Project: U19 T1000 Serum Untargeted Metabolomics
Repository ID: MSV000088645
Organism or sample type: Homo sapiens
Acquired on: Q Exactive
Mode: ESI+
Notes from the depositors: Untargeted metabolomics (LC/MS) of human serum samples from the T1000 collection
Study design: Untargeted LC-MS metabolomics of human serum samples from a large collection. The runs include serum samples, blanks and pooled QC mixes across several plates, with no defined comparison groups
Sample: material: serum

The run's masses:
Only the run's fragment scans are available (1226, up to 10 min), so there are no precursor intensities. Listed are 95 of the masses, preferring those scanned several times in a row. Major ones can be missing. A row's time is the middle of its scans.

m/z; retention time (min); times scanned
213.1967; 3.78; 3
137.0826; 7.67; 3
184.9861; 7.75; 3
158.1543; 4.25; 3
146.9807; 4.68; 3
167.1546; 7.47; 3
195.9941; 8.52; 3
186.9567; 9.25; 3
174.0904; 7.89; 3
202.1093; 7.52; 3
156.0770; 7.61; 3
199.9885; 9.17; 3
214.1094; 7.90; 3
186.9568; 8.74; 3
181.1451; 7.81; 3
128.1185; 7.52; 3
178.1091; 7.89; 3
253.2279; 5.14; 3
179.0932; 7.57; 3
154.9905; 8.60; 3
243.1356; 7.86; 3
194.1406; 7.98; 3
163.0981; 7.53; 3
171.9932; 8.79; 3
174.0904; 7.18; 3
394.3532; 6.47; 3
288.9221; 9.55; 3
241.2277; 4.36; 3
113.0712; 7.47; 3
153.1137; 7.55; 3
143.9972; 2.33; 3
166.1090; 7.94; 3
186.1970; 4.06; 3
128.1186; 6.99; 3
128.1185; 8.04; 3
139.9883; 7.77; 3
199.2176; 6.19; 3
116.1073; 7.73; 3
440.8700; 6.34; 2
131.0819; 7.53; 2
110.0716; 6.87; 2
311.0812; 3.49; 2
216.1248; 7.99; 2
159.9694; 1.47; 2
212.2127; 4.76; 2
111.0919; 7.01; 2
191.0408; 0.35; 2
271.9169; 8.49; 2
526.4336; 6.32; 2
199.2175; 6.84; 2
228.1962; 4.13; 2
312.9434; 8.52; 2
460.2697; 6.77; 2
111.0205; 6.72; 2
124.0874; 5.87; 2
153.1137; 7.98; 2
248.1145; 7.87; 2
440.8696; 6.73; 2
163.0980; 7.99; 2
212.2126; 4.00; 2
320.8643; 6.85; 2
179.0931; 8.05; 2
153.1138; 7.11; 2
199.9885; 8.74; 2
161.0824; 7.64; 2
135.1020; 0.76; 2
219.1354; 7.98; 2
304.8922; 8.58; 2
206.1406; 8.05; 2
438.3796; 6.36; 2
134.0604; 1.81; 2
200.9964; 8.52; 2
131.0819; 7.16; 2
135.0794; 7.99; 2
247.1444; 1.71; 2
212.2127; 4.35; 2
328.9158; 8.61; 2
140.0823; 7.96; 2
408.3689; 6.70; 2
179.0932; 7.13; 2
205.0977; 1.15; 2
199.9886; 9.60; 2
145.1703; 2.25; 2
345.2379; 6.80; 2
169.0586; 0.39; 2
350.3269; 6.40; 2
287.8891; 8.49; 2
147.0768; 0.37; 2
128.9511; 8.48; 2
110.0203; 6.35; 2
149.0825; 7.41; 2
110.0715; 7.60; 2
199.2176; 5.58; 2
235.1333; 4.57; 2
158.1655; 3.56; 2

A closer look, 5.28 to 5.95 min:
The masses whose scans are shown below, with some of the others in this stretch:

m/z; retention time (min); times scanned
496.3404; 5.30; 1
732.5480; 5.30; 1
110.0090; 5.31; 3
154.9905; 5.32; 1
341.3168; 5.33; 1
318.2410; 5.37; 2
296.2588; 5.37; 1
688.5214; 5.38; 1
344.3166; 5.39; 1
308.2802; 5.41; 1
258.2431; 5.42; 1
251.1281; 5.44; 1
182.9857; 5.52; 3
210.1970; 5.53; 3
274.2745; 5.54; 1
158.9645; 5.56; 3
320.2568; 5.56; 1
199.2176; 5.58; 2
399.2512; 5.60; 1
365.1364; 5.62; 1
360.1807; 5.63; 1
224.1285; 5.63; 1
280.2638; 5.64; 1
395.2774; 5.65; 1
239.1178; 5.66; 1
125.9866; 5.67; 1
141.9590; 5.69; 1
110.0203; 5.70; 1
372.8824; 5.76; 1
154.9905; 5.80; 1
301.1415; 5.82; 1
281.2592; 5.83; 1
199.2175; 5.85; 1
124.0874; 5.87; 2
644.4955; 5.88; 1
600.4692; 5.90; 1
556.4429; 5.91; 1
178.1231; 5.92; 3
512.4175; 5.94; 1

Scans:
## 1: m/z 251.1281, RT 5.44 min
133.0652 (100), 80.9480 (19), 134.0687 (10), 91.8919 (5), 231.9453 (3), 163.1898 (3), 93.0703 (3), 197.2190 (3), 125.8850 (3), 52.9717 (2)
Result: C14H19O4+; most likely C14H18O4 as [M+H]+. No structure assigned.
Peak formulas, by exact mass:
- 133.0652: C9H9O+ (loss of C5H10O3)
Chance of each structure for C14H18O4 [M+H]+:
- Cinoxate, CCOCCOC(=O)C=Cc1ccc(OC)cc1: 49%
- none of these: 51%

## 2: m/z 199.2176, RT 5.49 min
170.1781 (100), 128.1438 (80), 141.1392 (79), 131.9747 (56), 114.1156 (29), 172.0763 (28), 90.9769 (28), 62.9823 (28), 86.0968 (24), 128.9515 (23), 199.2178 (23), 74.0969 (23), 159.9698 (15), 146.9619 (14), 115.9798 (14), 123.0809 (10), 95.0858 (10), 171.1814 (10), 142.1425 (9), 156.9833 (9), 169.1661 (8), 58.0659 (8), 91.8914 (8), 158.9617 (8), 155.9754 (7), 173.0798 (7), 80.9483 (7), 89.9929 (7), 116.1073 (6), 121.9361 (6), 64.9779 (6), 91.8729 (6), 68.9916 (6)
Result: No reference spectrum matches. Formula candidates: C12H27N2+ 0.24. By mass alone: 141.1392 C8H17N2+, 128.1438 C8H18N+, 86.0968 C5H12N+, 74.0969 C4H12N+.

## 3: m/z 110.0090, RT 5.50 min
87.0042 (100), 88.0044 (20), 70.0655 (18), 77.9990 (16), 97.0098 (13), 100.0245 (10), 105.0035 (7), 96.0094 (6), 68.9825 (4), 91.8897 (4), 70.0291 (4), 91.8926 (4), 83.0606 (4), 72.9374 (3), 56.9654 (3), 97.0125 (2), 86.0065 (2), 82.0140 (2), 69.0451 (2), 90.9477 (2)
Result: Reads as magnesium adduct ion (MgC3H4NO2+).

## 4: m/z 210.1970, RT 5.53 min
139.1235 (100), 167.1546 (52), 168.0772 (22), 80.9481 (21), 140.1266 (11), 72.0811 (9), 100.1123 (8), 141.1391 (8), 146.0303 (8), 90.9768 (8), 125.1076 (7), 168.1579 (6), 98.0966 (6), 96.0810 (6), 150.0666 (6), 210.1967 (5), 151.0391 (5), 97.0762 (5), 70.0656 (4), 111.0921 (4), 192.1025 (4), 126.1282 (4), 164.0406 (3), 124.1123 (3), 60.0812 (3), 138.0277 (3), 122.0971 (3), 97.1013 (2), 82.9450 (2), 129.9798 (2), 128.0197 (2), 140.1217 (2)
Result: Ion formula probably C12H24N3+.
Peak formulas, by exact mass:
- 210.1967: C12H24N3+ precursor
- 167.1546: C10H19N2+ (loss of C2H5N)
- 141.1391: C8H17N2+ (loss of C4H7N)
- 139.1235: C8H15N2+ (loss of C4H9N)
- 125.1076: C7H13N2+ (loss of C5H11N)
- 111.0921: C6H11N2+ (loss of C6H13N)
- 100.1123: C6H14N+ (loss of C6H10N2)
- 98.0966: C6H12N+ (loss of C6H12N2)
- 97.0762: C5H9N2+ (loss of C7H15N)
- 96.0810: C6H10N+ (loss of C6H14N2)
- 72.0811: C4H10N+ (loss of C8H14N2)
- 70.0656: C4H8N+ (loss of C8H16N2)

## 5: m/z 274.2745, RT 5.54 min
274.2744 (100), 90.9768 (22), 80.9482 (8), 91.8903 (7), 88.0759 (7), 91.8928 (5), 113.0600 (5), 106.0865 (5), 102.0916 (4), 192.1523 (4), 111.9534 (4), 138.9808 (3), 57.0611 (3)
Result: Ion formula probably C16H36NO2+.

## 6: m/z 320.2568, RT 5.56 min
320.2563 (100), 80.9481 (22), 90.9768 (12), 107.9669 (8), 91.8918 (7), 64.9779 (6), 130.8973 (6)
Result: The ion is C18H35NNaO2+. Another ion of the same compound would help confirm this.

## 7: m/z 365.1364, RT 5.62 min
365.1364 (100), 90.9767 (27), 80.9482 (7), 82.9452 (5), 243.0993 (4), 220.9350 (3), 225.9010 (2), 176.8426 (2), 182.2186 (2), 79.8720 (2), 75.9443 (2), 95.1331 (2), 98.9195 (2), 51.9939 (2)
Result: Ion formula probably C20H22NaO5+. Another ion of the same compound would help confirm this.

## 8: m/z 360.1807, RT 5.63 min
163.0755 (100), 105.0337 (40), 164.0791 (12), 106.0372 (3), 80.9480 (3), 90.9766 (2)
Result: Tentatively Di(propylene glycol) dibenzoate, CC(COCC(C)OC(=O)c1ccccc1)OC(=O)c1ccccc1 (C20H22O5, [M+NH4]+). Likely class: Benzene and substituted derivatives.
Peak formulas, by exact mass:
- 163.0755: C10H11O2+ (loss of C10H15NO3)
- 105.0337: C7H5O+
Chance of each structure for C20H22O5 [M+NH4]+:
- Di(propylene glycol) dibenzoate, CC(COCC(C)OC(=O)c1ccccc1)OC(=O)c1ccccc1: 55%
- 2-(2-benzoyloxypropoxy)propyl benzoate, CC(COC(=O)c1ccccc1)OCC(C)OC(=O)c1ccccc1: 14%
- 2-(1-benzoyloxypropan-2-yloxy)propyl benzoate, CC(COC(=O)c1ccccc1)OC(C)COC(=O)c1ccccc1: 6%
- 3-(3-benzoyloxypropoxy)propyl benzoate, O=C(OCCCOCCCOC(=O)c1ccccc1)c1ccccc1: 4%
- none of these: 21%

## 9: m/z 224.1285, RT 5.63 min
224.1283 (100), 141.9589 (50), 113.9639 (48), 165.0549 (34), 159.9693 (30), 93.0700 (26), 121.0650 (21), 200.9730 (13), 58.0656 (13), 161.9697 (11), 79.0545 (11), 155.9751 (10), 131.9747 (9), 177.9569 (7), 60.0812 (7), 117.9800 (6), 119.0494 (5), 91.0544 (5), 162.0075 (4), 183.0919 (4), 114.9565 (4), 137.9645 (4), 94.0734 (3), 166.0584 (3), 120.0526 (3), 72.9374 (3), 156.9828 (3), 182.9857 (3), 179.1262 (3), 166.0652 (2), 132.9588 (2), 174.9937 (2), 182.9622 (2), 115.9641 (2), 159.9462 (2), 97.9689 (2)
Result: The ion is C12H18NO3+. This scan alone may not settle the call.

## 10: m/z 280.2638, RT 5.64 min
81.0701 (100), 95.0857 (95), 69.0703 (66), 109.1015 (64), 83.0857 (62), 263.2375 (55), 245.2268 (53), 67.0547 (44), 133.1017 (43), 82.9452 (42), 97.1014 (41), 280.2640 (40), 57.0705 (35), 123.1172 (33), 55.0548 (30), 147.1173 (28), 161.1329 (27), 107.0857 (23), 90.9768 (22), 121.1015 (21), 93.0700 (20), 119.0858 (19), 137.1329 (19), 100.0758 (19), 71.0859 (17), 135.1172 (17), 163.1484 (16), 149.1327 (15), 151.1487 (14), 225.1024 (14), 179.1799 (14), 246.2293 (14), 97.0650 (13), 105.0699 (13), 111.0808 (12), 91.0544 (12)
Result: The ion is C18H34NO+. Likely class: Fatty Acyls.
Peak formulas, by exact mass:
- 280.2640: C18H34NO+ precursor
- 263.2375: C18H31O+ (loss of NH3)
- 245.2268: C18H29+ (loss of H2O + NH3)
- 179.1799: C13H23+ (loss of C5H11NO)
- 163.1484: C12H19+ (loss of C6H15NO)
- 151.1487: C11H19+ (loss of C7H15NO)
- 149.1327: C11H17+ (loss of C7H17NO)
- 147.1173: C11H15+
- 137.1329: C10H17+ (loss of C8H17NO)
- 135.1172: C10H15+ (loss of C8H19NO)
- 133.1017: C10H13+
- 123.1172: C9H15+ (loss of C9H19NO)
- 121.1015: C9H13+ (loss of C9H21NO)
- 119.0858: C9H11+
- 111.0808: C7H11O+ (loss of C11H23N)
- 109.1015: C8H13+ (loss of C10H21NO)
- 107.0857: C8H11+ (loss of C10H23NO)
- 105.0699: C8H9+
- 100.0758: C5H10NO+ (loss of C13H24)
- 97.1014: C7H13+ (loss of C11H21NO)
- 97.0650: C6H9O+ (loss of C12H25N)
- 95.0857: C7H11+ (loss of C11H23NO)
- 93.0700: C7H9+ (loss of C11H25NO)
- 91.0544: C7H7+
- 83.0857: C6H11+ (loss of C12H23NO)
- 81.0701: C6H9+ (loss of C12H25NO)
- 71.0859: C5H11+
- 69.0703: C5H9+
- 67.0547: C5H7+
- 57.0705: C4H9+
- 55.0548: C4H7+

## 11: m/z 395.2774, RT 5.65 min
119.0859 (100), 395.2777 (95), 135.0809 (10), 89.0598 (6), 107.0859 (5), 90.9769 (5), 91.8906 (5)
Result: C21H40NaO5+; most likely C21H40O5 as [M+Na]+. No structure assigned. Another ion of the same compound would help confirm this.
Peak formulas, by exact mass:
- 395.2777: C21H40NaO5+ precursor
- 135.0809: C9H11O+
- 119.0859: C9H11+
- 107.0859: C8H11+

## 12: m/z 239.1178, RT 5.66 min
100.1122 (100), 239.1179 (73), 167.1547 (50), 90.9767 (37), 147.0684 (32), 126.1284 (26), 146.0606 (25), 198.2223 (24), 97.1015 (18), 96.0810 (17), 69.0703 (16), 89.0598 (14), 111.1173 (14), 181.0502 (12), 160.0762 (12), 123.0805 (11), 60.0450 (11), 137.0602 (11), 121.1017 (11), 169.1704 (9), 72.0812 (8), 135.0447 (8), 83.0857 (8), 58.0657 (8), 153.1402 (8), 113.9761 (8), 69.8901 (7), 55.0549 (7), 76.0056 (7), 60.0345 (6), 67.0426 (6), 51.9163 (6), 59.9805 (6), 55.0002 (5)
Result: Ion formula probably C15H15N2O+. The call may need more than this one scan.

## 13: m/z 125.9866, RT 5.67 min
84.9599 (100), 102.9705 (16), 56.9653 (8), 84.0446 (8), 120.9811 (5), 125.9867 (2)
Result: Reads as calcium adduct ion (CaC3H4NO2+).

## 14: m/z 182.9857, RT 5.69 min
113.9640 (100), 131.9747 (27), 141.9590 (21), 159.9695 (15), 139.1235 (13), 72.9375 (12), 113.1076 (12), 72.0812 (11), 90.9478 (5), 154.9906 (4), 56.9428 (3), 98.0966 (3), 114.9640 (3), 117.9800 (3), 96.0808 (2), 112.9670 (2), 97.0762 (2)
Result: Reads as inorganic or metal-containing ion.

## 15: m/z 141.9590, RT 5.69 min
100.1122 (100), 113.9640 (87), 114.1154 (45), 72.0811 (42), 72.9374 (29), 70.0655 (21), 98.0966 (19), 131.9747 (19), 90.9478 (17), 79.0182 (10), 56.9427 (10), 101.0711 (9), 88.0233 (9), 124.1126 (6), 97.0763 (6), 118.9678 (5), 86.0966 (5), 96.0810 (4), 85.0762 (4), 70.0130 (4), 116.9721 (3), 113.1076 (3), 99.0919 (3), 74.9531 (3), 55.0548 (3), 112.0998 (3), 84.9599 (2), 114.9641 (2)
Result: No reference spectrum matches. Formula: undetermined. Neutral losses: CO to 113.9640.

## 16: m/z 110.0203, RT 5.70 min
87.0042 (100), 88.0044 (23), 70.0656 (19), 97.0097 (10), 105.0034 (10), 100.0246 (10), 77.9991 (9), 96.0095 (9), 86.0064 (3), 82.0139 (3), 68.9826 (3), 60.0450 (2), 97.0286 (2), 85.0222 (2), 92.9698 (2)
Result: Reads as inorganic or metal-containing ion.

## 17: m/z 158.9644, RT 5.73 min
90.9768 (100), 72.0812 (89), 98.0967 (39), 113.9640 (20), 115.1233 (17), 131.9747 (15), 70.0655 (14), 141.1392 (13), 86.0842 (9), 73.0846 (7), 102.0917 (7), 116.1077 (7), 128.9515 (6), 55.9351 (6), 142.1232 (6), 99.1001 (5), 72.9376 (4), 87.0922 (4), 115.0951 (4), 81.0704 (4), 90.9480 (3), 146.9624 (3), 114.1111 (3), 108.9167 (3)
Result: Reads as salt cluster ion. This scan alone may not settle the call.

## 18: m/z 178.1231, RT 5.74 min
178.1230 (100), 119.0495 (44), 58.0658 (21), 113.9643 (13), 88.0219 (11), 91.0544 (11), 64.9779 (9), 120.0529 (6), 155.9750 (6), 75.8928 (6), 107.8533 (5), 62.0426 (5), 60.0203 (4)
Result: The ion is C11H16NO+. This scan alone may not settle the call.
Peak formulas, by exact mass:
- 178.1230: C11H16NO+ precursor
- 119.0495: C8H7O+ (loss of C3H9N)
- 91.0544: C7H7+ (loss of C4H9NO)
- 58.0658: C3H8N+ (loss of C8H8O)

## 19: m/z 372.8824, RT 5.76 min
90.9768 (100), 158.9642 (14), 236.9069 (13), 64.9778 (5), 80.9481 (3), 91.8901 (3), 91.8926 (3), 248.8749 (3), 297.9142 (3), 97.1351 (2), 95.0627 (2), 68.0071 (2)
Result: Reads as inorganic or metal-containing ion.

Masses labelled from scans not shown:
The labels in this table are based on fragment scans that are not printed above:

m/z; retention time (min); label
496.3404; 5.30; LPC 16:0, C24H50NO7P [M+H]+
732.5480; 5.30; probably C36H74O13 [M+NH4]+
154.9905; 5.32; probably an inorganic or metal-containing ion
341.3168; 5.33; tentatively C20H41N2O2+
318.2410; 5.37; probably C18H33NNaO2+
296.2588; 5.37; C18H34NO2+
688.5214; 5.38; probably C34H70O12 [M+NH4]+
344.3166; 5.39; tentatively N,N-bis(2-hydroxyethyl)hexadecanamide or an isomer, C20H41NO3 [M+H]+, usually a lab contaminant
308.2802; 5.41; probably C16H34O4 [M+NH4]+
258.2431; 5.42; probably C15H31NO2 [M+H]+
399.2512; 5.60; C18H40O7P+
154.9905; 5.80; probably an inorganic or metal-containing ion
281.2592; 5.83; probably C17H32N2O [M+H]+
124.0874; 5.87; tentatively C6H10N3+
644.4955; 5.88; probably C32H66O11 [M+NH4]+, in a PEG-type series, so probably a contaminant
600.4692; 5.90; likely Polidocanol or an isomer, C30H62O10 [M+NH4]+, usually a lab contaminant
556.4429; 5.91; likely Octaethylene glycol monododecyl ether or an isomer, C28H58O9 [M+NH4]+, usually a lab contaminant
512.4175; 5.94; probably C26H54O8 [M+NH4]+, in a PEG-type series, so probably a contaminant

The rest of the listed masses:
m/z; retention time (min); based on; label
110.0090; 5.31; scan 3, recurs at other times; probably a magnesium adduct ion (perhaps background, or a peak's tail)
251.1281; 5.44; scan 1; probably C14H18O4 [M+H]+
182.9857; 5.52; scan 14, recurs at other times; probably an inorganic or metal-containing ion (perhaps background, or a peak's tail)
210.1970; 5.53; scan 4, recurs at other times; tentatively C12H24N3+ (perhaps background, or a peak's tail)
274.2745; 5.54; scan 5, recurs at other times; tentatively C16H36NO2+ (perhaps background, or a peak's tail)
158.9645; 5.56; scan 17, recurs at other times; probably a salt cluster ion (perhaps background, or a peak's tail)
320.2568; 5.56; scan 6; probably C18H35NNaO2+
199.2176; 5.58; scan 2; unknown
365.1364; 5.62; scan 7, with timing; probably [M+Na]+ of the molecule that gives 360.1807 (tentatively Di(propylene glycol) dibenzoate), usually a lab contaminant
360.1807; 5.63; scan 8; tentatively Di(propylene glycol) dibenzoate, C20H22O5 [M+NH4]+, usually a lab contaminant
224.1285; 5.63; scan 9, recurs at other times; probably C12H18NO3+ (perhaps background, or a peak's tail)
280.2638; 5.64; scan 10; C18H34NO+
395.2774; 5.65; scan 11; probably C21H40O5 [M+Na]+
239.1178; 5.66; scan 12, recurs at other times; tentatively C15H15N2O+ (perhaps background, or a peak's tail)
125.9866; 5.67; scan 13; probably a calcium adduct ion
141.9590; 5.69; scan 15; unknown
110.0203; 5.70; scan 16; probably an inorganic or metal-containing ion
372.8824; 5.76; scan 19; probably an inorganic or metal-containing ion
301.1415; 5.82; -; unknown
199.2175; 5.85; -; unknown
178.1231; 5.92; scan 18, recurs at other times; probably C11H16NO+ (perhaps background, or a peak's tail)

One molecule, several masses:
- At 5.63 min, 2 masses probably come from one molecule, tentatively Di(propylene glycol) dibenzoate (C20H22O5), usually a lab contaminant: 360.1807 [M+NH4]+ and 365.1364 [M+Na]+.